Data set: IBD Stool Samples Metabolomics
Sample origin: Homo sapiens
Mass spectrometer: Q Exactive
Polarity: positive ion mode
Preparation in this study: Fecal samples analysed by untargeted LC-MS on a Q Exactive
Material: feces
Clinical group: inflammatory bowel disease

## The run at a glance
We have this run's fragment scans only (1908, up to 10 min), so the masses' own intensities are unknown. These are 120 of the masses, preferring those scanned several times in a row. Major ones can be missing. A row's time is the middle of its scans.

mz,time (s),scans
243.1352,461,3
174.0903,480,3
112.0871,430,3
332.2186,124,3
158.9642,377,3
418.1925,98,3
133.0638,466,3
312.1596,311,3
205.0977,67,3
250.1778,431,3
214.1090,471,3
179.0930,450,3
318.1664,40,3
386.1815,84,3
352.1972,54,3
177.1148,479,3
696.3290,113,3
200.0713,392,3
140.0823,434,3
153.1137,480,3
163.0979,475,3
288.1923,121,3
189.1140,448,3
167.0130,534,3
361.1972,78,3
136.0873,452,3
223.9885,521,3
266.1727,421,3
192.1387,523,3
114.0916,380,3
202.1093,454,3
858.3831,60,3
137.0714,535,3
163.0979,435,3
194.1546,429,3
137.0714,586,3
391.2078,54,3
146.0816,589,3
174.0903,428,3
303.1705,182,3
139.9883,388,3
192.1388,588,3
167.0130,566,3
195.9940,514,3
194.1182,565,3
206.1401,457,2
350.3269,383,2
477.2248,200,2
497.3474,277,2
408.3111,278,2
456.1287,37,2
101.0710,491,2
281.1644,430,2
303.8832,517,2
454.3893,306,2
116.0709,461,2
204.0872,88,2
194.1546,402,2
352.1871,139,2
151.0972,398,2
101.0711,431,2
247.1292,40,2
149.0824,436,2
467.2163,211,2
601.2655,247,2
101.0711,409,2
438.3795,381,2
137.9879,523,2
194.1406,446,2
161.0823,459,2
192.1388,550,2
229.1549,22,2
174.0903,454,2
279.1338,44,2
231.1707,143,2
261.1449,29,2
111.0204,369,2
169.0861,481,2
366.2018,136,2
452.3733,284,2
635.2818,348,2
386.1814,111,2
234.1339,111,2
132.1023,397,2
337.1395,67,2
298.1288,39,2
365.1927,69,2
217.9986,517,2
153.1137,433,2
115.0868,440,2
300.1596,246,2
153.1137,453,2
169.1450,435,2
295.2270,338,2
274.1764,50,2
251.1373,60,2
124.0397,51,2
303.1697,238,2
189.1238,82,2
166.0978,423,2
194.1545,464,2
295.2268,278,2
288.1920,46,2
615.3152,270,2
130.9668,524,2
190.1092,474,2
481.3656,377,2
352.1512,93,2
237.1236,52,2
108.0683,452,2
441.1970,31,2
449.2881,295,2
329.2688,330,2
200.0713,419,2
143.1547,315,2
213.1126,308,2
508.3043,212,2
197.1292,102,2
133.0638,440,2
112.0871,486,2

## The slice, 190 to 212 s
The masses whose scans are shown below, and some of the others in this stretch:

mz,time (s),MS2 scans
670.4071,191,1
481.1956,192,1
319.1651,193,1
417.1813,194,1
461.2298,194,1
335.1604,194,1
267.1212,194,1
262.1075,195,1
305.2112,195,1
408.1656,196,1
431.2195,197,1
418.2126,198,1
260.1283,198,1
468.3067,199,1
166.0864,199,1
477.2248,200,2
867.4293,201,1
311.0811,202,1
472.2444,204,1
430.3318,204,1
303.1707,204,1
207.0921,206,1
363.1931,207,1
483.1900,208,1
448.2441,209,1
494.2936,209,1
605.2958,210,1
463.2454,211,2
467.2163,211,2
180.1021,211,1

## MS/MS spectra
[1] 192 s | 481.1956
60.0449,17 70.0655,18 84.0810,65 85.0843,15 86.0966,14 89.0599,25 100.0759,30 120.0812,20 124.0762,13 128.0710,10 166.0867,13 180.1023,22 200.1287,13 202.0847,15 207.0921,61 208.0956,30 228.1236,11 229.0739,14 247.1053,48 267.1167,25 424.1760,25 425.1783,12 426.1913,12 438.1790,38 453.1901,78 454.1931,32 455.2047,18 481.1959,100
By mass alone: 166.0867 C9H12NO2+, 128.0710 C6H10NO2+, 124.0762 C7H10NO+, 120.0812 C8H10N+, 100.0759 C5H10NO+, 89.0599 C4H9O2+, 86.0966 C5H12N+, 84.0810 C5H10N+, 70.0655 C4H8N+, 60.0449 C2H6NO+. Possible markers: 120.0812 (phenylalanine immonium), 89.0599 (polyethylene glycol unit), 86.0966 (leucine or isoleucine immonium). No formula scored well. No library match.

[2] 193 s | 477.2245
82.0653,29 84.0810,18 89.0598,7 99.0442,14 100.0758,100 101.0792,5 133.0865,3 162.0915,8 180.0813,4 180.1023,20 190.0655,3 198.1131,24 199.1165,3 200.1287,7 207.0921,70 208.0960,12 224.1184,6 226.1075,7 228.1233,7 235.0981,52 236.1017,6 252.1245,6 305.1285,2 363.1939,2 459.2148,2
Best ion formula, uncertain: C25H29N6O4+.
Assigned peaks: 235.0981: C14H11N4+; 228.1233: C11H18NO4+; 226.1075: C11H16NO4+; 224.1184: C14H14N3+; 207.0921: C14H11N2+; 200.1287: C10H18NO3+; 198.1131: C10H16NO3+; 180.1023: C10H14NO2+; 180.0813: C13H10N+; 162.0915: C10H12NO+; 100.0758: C5H10NO+; 99.0442: C5H7O2+; 84.0810: C5H10N+; 82.0653: C5H8N+

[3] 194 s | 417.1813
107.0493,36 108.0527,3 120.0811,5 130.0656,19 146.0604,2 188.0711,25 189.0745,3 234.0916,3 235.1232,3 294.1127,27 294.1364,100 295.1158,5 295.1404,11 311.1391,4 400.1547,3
Best ion formula, uncertain: C25H25N2O4+.
Assigned peaks: 311.1391: C18H19N2O3+; 294.1364: C18H18N2O2+•; 294.1127: C18H16NO3+; 188.0711: C11H10NO2+; 130.0656: C9H8N+; 120.0811: C8H10N+; 107.0493: C7H7O+

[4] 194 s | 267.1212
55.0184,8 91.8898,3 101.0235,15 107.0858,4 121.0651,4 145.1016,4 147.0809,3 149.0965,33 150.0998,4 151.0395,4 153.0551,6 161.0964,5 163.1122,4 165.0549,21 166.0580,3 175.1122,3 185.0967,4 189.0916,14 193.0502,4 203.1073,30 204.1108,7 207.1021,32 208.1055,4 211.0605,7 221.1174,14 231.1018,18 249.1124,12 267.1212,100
By mass alone: 163.1122 C11H15O+, 153.0551 C8H9O3+, 149.0965 C10H13O+, 145.1016 C11H13+, 121.0651 C8H9O+, 107.0858 C8H11+, 101.0235 C4H5O3+, 55.0184 C3H3O+. No formula scored well. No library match.

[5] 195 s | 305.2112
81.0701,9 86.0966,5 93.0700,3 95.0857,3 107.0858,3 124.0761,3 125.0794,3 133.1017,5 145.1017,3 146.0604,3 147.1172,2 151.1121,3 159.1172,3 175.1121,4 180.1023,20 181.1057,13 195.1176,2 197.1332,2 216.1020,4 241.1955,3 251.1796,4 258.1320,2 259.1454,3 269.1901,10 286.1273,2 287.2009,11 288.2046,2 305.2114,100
Mass differences fit H2O to 287.2009, 2 H2O to 269.1901, 3 H2O to 251.1796, CH2O2 + H2O to 241.1955. By mass alone: 159.1172 C12H15+, 151.1121 C10H15O+, 147.1172 C11H15+, 145.1017 C11H13+, 133.1017 C10H13+, 107.0858 C8H11+, 95.0857 C7H11+, 93.0700 C7H9+, 86.0966 C5H12N+, 81.0701 C6H9+. Possible markers: 86.0966 (leucine or isoleucine immonium). No formula scored well. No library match.

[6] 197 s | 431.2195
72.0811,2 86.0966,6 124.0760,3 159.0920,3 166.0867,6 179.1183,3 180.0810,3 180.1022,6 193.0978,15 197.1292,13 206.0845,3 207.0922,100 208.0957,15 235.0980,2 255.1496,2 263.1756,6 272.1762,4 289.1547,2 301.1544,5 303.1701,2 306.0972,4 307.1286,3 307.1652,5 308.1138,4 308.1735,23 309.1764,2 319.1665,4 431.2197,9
Best ion formula, uncertain: C24H27N6O2+.
Assigned peaks: 431.2197: precursor; 319.1665: C18H19N6+; 272.1762: C16H22N3O+; 207.0922: C14H11N2+; 197.1292: C10H17N2O2+; 193.0978: C10H13N2O2+; 180.1022: C10H14NO2+; 166.0867: C9H12NO2+; 86.0966: C5H12N+

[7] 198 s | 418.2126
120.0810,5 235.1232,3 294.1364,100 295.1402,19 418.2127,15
Ranked ion formulas (unconfirmed): C25H28N3O3+, score 0.73. The first would be C25H27N3O3 as [M+H]+. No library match.

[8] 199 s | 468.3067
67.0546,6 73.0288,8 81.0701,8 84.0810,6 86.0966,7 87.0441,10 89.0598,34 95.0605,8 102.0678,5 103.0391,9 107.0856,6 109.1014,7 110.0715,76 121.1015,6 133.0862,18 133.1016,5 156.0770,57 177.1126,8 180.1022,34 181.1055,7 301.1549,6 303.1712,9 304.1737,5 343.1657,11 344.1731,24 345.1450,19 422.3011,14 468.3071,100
Ion formula C24H42N3O6+; adduct and structure open. A better scan would help confirm this.
Assigned peaks: 468.3071: precursor; 422.3011: C23H40N3O4+ (CH2O2 lost); 180.1022: C10H14NO2+; 156.0770: C6H10N3O2+; 133.1016: C10H13+; 121.1015: C9H13+; 110.0715: C5H8N3+; 109.1014: C8H13+; 107.0856: C8H11+; 103.0391: C4H7O3+; 95.0605: C5H7N2+; 87.0441: C4H7O2+; 86.0966: C5H12N+; 84.0810: C5H10N+; 81.0701: C6H9+; 73.0288: C3H5O2+; 67.0546: C5H7+
Ranked candidates for C24H41N3O6 [M+H]+: O=C(O)CCCCCCCCCCCCCCCC(O)C(=O)NC(Cc1cnc[nH]1)C(=O)O (in silico) (0.09); CCCCCCCCC1OOC(CCCCCCCC(=O)NC(Cc2cnc[nH]2)C(=O)O)O1 (in silico) (0.04); none of these (0.87)

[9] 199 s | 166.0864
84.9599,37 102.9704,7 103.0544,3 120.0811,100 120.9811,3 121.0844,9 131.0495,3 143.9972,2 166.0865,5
Likely Phenylalanine, NC(Cc1ccccc1)C(=O)O (C9H11NO2, [M+H]+).
Assigned peaks: 166.0865: precursor; 120.0811: C8H10N+ phenylalanine immonium
Ranked candidates for C9H11NO2 [M+H]+: Phenylalanine, NC(Cc1ccccc1)C(=O)O (0.83); none of these (0.17)

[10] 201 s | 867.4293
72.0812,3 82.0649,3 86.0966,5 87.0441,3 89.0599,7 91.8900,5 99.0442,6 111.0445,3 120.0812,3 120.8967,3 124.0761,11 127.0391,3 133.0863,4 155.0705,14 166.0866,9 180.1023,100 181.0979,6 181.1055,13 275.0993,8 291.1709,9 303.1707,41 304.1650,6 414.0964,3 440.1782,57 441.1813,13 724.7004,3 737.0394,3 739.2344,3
By mass alone: 166.0866 C9H12NO2+, 155.0705 C8H11O3+, 124.0761 C7H10NO+, 99.0442 C5H7O2+, 89.0599 C4H9O2+. No formula scored well. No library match.

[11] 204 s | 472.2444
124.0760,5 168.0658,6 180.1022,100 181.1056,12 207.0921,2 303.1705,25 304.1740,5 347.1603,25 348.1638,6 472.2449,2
Best ion formula, uncertain: C25H34N3O6+. A better scan would help confirm this.
Assigned peaks: 472.2449: precursor; 347.1603: C18H23N2O5+; 303.1705: C17H23N2O3+; 180.1022: C10H14NO2+; 168.0658: C8H10NO3+; 124.0760: C7H10NO+

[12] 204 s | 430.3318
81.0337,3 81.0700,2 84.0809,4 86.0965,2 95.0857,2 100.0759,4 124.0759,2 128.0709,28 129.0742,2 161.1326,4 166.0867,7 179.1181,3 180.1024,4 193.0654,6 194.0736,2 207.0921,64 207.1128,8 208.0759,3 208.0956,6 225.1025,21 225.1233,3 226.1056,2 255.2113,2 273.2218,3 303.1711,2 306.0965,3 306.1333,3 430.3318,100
Ion formula C27H44NO3+; adduct and structure open. A better scan would help confirm this.

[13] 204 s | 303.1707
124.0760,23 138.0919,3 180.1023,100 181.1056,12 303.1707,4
Best ion formula, uncertain: C17H23N2O3+.
Assigned peaks: 303.1707: precursor; 180.1023: C10H14NO2+; 124.0760: C7H10NO+

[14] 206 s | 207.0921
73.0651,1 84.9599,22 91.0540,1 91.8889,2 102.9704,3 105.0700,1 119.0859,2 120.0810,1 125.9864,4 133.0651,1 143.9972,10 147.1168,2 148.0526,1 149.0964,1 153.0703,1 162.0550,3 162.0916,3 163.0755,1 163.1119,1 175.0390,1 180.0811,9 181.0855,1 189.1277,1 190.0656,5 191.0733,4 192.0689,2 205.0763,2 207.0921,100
Likely calcium adduct ion: CaC8H15N4+.

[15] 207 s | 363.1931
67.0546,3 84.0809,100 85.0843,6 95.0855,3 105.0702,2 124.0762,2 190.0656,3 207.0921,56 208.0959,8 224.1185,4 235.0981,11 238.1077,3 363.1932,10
By mass alone: 84.0809 C5H10N+. Possible markers: 84.0809 (lysine or pipecolate immonium). No formula scored well. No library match.

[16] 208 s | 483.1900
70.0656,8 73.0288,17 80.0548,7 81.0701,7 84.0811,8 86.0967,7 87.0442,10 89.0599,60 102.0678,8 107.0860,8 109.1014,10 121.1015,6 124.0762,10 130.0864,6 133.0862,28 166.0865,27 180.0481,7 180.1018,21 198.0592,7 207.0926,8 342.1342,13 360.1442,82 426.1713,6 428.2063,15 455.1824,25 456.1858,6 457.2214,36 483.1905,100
By mass alone: 133.0862 C6H13O3+, 130.0864 C6H12NO2+, 124.0762 C7H10NO+, 121.1015 C9H13+, 109.1014 C8H13+, 107.0860 C8H11+, 89.0599 C4H9O2+, 87.0442 C4H7O2+, 86.0967 C5H12N+, 84.0811 C5H10N+, 81.0701 C6H9+, 73.0288 C3H5O2+, 70.0656 C4H8N+. Possible markers: 133.0862 (polyethylene glycol unit), 89.0599 (polyethylene glycol unit). No formula scored well. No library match.

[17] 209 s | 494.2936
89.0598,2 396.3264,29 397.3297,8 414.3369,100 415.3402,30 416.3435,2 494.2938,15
Likely formula C27H43NO5S ([M+H]+, ion C27H44NO5S+).
Assigned peaks: 494.2938: precursor; 414.3369: C27H44NO2+ (SO3 lost); 396.3264: C27H42NO+ (H2O4S lost)

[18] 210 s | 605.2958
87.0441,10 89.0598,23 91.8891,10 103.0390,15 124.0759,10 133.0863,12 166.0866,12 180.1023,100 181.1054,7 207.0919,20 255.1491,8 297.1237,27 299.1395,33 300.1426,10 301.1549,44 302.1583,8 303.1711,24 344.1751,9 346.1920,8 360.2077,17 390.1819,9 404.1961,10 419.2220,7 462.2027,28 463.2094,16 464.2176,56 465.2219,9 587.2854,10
Likely formula C33H40N4O7 ([M+H]+, ion C33H41N4O7+). Class: Tetrapyrroles and derivatives.
Assigned peaks: 464.2176: C26H30N3O5+; 462.2027: C26H28N3O5+; 419.2220: C27H31O4+; 404.1961: C21H28N2O6+•; 390.1819: C23H24N3O3+; 360.2077: C23H26N3O+; 346.1920: C22H24N3O+; 303.1711: C17H23N2O3+; 301.1549: C17H21N2O3+; 299.1395: C17H19N2O3+; 297.1237: C17H17N2O3+; 255.1491: C16H19N2O+; 207.0919: C14H11N2+; 180.1023: C10H14NO2+; 166.0866: C9H12NO2+; 124.0759: C7H10NO+; 103.0390: C4H7O3+; 87.0441: C4H7O2+

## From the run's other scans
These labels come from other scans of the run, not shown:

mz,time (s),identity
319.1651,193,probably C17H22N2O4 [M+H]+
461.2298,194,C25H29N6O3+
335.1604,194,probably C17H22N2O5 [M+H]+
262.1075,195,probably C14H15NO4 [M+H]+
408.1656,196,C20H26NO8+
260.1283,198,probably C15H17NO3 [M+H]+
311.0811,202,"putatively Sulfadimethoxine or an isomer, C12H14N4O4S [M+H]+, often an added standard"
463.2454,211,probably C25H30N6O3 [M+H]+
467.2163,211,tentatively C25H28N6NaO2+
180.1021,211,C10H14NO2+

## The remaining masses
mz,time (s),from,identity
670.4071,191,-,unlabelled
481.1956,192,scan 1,unlabelled
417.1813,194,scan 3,tentatively C25H25N2O4+
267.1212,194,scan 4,unlabelled
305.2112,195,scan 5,unlabelled
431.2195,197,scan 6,tentatively C24H27N6O2+
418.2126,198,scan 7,unlabelled
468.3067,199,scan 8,probably C24H42N3O6+
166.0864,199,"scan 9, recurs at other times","likely Phenylalanine, C9H11NO2 [M+H]+ (perhaps background, or a peak's tail)"
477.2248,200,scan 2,tentatively C25H29N6O4+
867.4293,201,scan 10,unlabelled
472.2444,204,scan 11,tentatively C25H34N3O6+
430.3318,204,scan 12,probably C27H44NO3+
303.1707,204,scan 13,tentatively C17H23N2O3+
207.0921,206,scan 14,probably a calcium adduct ion
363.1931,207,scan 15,unlabelled
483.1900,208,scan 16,unlabelled
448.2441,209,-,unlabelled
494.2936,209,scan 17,probably C27H43NO5S [M+H]+
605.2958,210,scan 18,probably C33H40N4O7 [M+H]+